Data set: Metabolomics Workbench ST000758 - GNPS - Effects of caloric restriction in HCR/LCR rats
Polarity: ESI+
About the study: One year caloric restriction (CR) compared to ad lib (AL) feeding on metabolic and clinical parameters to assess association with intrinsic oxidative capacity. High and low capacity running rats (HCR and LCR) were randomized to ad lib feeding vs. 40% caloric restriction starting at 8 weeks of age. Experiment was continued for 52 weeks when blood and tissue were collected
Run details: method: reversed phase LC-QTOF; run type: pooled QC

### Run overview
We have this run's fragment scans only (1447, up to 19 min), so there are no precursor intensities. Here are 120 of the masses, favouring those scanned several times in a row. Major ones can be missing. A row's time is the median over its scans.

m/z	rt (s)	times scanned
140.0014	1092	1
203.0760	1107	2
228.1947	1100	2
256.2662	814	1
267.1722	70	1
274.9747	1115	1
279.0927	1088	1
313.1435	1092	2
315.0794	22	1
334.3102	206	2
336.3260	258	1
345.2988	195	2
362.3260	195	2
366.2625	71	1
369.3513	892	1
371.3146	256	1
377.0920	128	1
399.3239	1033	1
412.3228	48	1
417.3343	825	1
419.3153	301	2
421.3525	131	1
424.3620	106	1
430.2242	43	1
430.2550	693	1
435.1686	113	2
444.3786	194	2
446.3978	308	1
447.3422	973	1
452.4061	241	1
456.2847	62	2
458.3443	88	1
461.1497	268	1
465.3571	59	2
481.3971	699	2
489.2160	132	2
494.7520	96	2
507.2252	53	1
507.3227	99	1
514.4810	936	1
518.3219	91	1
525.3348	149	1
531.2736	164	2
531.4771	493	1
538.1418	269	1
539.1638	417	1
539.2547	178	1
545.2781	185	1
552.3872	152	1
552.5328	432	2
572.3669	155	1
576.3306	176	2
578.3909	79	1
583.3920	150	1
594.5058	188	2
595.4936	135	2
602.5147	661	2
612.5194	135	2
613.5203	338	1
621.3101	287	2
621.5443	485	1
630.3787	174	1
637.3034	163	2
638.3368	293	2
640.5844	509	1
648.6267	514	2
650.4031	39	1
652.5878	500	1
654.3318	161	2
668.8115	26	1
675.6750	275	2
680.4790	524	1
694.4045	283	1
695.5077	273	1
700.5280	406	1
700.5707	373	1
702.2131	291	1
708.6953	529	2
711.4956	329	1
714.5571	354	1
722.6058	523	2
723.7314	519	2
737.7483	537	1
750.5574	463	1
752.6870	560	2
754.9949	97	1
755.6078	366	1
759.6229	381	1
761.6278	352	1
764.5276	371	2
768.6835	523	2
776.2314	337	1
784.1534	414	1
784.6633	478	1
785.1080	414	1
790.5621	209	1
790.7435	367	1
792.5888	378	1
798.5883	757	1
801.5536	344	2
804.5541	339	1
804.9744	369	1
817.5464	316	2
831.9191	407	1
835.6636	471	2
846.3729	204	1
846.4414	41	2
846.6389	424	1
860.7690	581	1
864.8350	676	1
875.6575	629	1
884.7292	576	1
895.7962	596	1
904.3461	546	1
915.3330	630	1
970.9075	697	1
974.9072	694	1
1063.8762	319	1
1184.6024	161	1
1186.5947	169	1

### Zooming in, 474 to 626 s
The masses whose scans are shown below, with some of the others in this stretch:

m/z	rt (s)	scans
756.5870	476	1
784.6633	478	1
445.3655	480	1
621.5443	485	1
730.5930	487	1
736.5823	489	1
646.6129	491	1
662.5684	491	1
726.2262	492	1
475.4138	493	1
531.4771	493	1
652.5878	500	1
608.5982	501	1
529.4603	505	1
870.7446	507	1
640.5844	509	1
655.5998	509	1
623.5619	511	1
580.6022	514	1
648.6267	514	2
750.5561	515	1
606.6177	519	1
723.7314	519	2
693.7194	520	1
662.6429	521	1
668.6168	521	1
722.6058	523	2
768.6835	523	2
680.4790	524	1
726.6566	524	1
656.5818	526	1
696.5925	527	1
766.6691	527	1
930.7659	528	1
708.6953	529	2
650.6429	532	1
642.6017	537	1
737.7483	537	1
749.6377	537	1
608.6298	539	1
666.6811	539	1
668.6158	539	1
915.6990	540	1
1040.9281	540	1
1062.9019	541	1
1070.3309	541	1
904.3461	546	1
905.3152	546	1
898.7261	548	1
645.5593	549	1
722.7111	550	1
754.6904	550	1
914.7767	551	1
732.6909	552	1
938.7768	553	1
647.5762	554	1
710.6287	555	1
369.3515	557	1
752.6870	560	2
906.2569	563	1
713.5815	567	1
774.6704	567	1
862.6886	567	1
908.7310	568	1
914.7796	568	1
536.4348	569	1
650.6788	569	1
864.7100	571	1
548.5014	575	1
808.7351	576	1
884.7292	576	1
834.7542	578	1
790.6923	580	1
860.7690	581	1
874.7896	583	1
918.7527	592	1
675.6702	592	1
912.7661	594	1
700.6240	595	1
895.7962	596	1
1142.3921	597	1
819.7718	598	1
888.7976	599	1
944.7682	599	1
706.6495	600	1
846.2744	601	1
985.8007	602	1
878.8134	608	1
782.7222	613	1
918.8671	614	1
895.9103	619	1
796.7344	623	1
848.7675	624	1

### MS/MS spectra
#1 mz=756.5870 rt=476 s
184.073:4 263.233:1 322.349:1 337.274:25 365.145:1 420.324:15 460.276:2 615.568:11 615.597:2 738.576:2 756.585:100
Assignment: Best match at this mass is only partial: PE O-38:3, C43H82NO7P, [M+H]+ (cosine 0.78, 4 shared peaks). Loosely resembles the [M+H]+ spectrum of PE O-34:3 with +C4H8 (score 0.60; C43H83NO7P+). No formula scored well. Mass differences fit C2H8NO4P to 615.568.

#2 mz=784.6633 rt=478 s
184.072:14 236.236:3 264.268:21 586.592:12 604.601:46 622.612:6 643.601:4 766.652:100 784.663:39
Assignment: Ion formula C46H90NO8+; adduct and structure open.

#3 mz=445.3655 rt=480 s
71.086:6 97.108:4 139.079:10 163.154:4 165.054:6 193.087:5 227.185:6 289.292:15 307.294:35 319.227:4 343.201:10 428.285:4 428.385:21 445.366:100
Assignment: Tentative composition C29H49O3+. This spectrum alone may not be enough to confirm it.

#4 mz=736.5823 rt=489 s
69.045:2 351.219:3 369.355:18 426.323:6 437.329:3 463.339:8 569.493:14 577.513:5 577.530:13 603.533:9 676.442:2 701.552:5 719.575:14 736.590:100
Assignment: Tentative composition C47H78NO5+. This scan alone may not settle the call.

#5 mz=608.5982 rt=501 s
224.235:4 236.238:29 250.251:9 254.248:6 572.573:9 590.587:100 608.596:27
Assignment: A weak lead: Cer 39:1;O2, C39H77NO3, [M+H]+.
Peak assignments: 608.596 = precursor | 590.587 = C39H76NO2+ | 254.248 = C16H32NO+ | 236.238 = C16H30N+

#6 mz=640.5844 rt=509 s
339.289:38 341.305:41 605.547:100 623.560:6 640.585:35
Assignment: diacylglycerol; DG 18:0_18:1; C39H74O5; [M+NH4]+. Double-bond positions are not determined.
Peak assignments: 640.585 = precursor | 623.560 = C39H75O5+ | 605.547 = C39H73O4+ | 341.305 = C21H41O3+ | 339.289 = C21H39O3+

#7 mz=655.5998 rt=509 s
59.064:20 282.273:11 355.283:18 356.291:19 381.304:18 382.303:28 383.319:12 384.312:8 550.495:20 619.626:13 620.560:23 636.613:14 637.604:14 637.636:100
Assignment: Tentative composition C39H79N2O5+. Another ion of the same compound would help confirm this.

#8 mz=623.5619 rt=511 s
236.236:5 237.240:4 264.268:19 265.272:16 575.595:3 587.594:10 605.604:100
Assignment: Comes out with scan 6, and the two masses fit one molecule, C39H74O5, as [M+NH4]+ there and [M+H]+ here. That would make the ion C39H75O5+.

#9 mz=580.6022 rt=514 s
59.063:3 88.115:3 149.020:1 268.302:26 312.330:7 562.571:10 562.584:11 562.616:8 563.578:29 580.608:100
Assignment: Likely formula C38H77NO2 ([M+H]+, ion C38H78NO2+). This scan alone may not settle the call.
Peak assignments: 580.608 = precursor | 563.578 = C38H75O2+ | 268.302 = C18H38N+

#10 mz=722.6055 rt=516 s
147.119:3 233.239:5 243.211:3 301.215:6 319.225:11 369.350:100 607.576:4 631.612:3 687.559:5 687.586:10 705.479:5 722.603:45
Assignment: Probably CE 20:4;O2, C47H76O4, as [M+NH4]+.
Peak assignments: 722.603 = precursor | 369.350 = C27H45+ | 319.225 = C20H31O3+

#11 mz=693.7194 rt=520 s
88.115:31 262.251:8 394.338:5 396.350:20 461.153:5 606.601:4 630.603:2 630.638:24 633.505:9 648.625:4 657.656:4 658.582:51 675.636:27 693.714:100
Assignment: Reads as inorganic or metal-containing ion. This scan alone may not settle the call.

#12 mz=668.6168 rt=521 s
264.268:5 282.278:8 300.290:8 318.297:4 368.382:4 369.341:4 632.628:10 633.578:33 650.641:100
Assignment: Ion formula C41H82NO5+; adduct and structure open. This scan alone may not settle the call.

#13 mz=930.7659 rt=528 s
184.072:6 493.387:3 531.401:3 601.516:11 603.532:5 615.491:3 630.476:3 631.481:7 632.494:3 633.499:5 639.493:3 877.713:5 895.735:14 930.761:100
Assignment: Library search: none. No formula scored well. Mass differences fit H2O + NH3 to 895.735.

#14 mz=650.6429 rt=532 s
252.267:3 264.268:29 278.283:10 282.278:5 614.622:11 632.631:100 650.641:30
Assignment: A weak lead: Cer 42:1;O2, C42H83NO3, [M+H]+.
Peak assignments: 650.641 = precursor | 632.631 = C42H82NO2+ | 614.622 = C42H80NO+ | 278.283 = C19H36N+ | 264.268 = C18H34N+

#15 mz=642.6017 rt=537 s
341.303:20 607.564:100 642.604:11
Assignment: Tentative composition C39H80NO5+.
Peak assignments: 642.604 = precursor | 607.564 = C39H75O4+

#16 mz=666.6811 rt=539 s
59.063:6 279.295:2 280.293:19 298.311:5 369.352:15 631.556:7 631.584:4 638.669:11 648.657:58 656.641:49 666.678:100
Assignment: Reads as inorganic or metal-containing ion.

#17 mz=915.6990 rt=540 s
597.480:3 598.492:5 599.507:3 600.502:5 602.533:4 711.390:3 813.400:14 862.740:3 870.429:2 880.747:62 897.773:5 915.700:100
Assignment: Ion formula C57H96NaO7+; adduct and structure open. Another ion of the same compound would help confirm this.

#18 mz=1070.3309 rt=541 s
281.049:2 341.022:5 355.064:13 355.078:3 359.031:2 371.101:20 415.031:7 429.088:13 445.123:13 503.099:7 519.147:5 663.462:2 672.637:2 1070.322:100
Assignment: Reads as siloxane background ion.

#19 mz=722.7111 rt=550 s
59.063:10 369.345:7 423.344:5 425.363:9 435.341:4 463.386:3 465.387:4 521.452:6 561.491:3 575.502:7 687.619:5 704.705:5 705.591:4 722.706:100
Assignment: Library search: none. No formula scored well. Mass differences fit H2O to 704.705.

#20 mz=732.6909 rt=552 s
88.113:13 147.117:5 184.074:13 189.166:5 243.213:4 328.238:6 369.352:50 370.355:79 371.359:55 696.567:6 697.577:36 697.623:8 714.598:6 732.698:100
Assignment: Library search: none. No formula scored well. Small ions: 147.117 C11H15+, 88.113 C5H14N+.

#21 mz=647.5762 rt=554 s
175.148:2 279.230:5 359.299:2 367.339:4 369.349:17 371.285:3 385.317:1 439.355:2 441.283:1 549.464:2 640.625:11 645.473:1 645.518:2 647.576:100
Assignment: Likely formula C45H74O2 ([M+H]+, ion C45H75O2+).

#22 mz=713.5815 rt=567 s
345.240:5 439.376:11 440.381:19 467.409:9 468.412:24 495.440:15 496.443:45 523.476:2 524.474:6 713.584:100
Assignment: Ion formula C47H78NaO3+; adduct and structure open. Another ion of the same compound would help confirm this.

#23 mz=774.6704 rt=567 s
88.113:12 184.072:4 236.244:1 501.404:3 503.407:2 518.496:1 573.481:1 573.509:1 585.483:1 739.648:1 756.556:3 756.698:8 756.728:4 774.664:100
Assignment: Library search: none. No formula scored well. Small ions: 88.113 C5H14N+.

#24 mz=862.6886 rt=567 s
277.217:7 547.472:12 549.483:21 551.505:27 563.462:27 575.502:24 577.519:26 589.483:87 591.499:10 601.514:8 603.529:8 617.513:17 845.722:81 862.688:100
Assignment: Tentative composition C55H92NO6+.
Peak assignments: 862.688 = precursor | 617.513 = C39H69O5+ | 591.499 = C37H67O5+ | 589.483 = C37H65O5+ | 577.519 = C37H69O4+ | 575.502 = C37H67O4+ | 551.505 = C35H67O4+ | 547.472 = C35H63O4+ | 277.217 = C18H29O2+

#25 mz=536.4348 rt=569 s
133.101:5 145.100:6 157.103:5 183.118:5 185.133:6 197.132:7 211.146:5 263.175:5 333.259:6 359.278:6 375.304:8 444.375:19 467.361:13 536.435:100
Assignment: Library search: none. No formula scored well. Small ions: 133.101 C10H13+.

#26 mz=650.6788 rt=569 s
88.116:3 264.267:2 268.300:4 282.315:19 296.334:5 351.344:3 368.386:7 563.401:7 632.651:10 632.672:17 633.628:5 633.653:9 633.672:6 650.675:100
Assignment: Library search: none. Formula candidates: C43H88NO2+, score 0.94. Assuming C43H88NO2+: assigned ions: 633.653 C43H85O2+, 632.672 C43H86NO+, 296.334 C20H42N+, 282.315 C19H40N+, 268.300 C18H38N+, 264.267 C18H34N+. Mass differences fit NH3 to 633.653, H2O to 632.672.

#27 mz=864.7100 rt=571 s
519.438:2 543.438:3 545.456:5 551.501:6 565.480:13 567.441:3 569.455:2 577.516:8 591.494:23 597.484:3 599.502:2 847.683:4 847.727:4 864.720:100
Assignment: Ion formula C55H94NO6+; adduct and structure open.

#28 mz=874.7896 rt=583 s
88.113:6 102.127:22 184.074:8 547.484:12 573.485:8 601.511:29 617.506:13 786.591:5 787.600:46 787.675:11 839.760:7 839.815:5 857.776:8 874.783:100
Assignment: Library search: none. No formula scored well. Mass differences fit H2O + NH3 to 839.760. Small ions: 102.127 C6H16N+, 88.113 C5H14N+.

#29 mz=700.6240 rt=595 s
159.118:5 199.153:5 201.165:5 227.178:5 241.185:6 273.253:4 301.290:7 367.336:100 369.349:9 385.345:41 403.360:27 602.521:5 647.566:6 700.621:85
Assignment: Tentative composition C45H82NO4+.
Peak assignments: 700.621 = precursor | 403.360 = C27H47O2+ | 385.345 = C27H45O+ | 367.336 = C27H43+ | 301.290 = C22H37+ | 201.165 = C15H21+ | 159.118 = C12H15+
Ranked candidates for C45H78O4 [M+NH4]+: CCCCCCCCC1OC1CCCCCCCC(=O)OC1CCC2(C)C3CCC4(C)C(C(C)CCCC(C)C)CCC4C3CC3OC32C1, p=0.13 | CCCCCCC(O)CC=CCCCCCCCC(=O)OC1CC(O)CC2=CCC3C4CCC(C(C)CCCC(C)C)C4(C)CCC3C21C, p=0.11 | CCCCCC=CCC=CCCCCCCCC(=O)OC1CCC2(C)C3CCC4(C)C(C(C)CCCC(C)C)CCC4C3CC(O)C2(O)C1 (in silico), p=0.05 | CCCCCC=CCC=CCCCCCCCC(=O)OC1CC2C3CCC(C(C)CCCC(C)C)C3(C)CCC2C2(C)CCC(O)CC12O (in silico), p=0.03 | none of these, p=0.68

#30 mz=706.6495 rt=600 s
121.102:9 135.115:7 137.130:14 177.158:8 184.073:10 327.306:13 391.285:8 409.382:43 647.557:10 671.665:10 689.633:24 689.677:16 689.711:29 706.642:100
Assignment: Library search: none. No formula scored well. Small ions: 121.102 C9H13+.

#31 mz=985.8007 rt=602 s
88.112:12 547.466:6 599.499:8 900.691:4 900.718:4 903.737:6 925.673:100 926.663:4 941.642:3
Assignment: Tentative composition C63H105N2O6+. Another ion of the same compound would help confirm this.

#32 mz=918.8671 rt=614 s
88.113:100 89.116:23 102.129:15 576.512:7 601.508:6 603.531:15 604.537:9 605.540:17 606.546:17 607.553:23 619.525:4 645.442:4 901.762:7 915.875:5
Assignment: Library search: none. No formula scored well. Small ions: 102.129 C6H16N+, 88.113 C5H14N+.

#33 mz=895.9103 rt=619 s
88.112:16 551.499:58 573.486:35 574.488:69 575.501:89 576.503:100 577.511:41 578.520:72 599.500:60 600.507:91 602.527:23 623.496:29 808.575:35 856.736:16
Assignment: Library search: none. No formula scored well. Small ions: 88.112 C5H14N+.

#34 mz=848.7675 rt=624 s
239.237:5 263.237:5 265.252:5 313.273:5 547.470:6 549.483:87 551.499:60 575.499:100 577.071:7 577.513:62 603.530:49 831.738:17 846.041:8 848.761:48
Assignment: Ion formula C53H102NO6+; adduct and structure open. This scan alone may not settle the call.

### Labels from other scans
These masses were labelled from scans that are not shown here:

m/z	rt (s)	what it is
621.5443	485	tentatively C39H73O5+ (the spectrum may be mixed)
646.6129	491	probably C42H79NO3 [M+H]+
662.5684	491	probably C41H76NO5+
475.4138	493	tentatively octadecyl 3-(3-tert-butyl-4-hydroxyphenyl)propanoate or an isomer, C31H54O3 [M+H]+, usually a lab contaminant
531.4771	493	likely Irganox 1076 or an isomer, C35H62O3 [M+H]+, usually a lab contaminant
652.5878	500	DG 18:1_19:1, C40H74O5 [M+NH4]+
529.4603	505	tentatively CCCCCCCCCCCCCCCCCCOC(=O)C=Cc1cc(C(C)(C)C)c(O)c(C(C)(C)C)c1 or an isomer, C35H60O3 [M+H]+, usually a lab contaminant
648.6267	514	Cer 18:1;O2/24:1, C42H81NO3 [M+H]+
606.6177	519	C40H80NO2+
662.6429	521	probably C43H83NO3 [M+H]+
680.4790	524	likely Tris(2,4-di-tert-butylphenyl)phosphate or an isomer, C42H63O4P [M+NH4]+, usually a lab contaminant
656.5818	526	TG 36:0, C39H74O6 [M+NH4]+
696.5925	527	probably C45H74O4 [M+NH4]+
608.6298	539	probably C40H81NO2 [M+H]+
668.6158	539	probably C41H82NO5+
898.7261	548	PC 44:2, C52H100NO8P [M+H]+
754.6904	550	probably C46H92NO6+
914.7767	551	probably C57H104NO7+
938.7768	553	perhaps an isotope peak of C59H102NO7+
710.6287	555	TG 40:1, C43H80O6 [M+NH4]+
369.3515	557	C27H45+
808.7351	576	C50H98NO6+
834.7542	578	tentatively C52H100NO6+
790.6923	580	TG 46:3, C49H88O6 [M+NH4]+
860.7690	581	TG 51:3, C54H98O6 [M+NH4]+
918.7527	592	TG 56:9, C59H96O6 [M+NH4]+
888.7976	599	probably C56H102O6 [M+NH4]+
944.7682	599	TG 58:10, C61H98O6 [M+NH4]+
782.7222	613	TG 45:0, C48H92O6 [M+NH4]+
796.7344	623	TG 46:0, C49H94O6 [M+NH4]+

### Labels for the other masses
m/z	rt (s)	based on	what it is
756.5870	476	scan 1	unknown
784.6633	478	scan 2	probably C46H90NO8+
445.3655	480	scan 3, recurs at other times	tentatively C29H49O3+ (perhaps background, or a peak's tail)
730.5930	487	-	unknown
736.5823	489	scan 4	tentatively C47H78NO5+
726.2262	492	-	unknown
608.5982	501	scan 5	tentatively Cer 39:1;O2, C39H77NO3 [M+H]+
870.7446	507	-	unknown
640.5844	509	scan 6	DG 18:0_18:1, C39H74O5 [M+NH4]+
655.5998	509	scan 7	tentatively C39H79N2O5+
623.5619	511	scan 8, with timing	probably [M+H]+ of the molecule that gives 640.5844 (DG 18:0_18:1)
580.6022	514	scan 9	probably C38H77NO2 [M+H]+
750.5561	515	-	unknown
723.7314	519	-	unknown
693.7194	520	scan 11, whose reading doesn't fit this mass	unknown
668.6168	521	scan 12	probably C41H82NO5+
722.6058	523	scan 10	likely CE 20:4;O2, C47H76O4 [M+NH4]+
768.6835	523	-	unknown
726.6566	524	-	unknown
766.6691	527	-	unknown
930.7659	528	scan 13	unknown
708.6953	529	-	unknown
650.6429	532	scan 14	tentatively Cer 42:1;O2, C42H83NO3 [M+H]+
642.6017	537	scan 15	tentatively C39H80NO5+
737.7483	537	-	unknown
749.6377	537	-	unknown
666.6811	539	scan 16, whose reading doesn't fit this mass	unknown
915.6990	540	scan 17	probably C57H96NaO7+
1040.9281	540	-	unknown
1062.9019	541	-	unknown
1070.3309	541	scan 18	probably a siloxane background ion
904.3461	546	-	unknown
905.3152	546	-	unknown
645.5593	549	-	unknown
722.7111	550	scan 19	unknown
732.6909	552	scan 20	unknown
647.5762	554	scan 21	probably C45H74O2 [M+H]+
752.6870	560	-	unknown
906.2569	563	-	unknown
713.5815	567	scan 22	probably C47H78NaO3+
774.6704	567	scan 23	unknown
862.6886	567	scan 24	tentatively C55H92NO6+
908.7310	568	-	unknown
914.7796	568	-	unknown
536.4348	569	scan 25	unknown
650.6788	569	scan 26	unknown
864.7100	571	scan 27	probably C55H94NO6+
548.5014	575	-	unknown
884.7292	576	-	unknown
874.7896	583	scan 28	unknown
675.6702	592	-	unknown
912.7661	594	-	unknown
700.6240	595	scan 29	tentatively C45H82NO4+
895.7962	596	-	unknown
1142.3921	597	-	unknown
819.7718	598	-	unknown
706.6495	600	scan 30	unknown
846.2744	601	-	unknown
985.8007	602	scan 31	tentatively C63H105N2O6+
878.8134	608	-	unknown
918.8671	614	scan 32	unknown
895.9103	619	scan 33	unknown
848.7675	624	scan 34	probably C53H102NO6+

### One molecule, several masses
- At 509 s, 2 masses probably come from one molecule, DG 18:0_18:1 (C39H74O5): 640.5844 [M+NH4]+ and 623.5619 [M+H]+.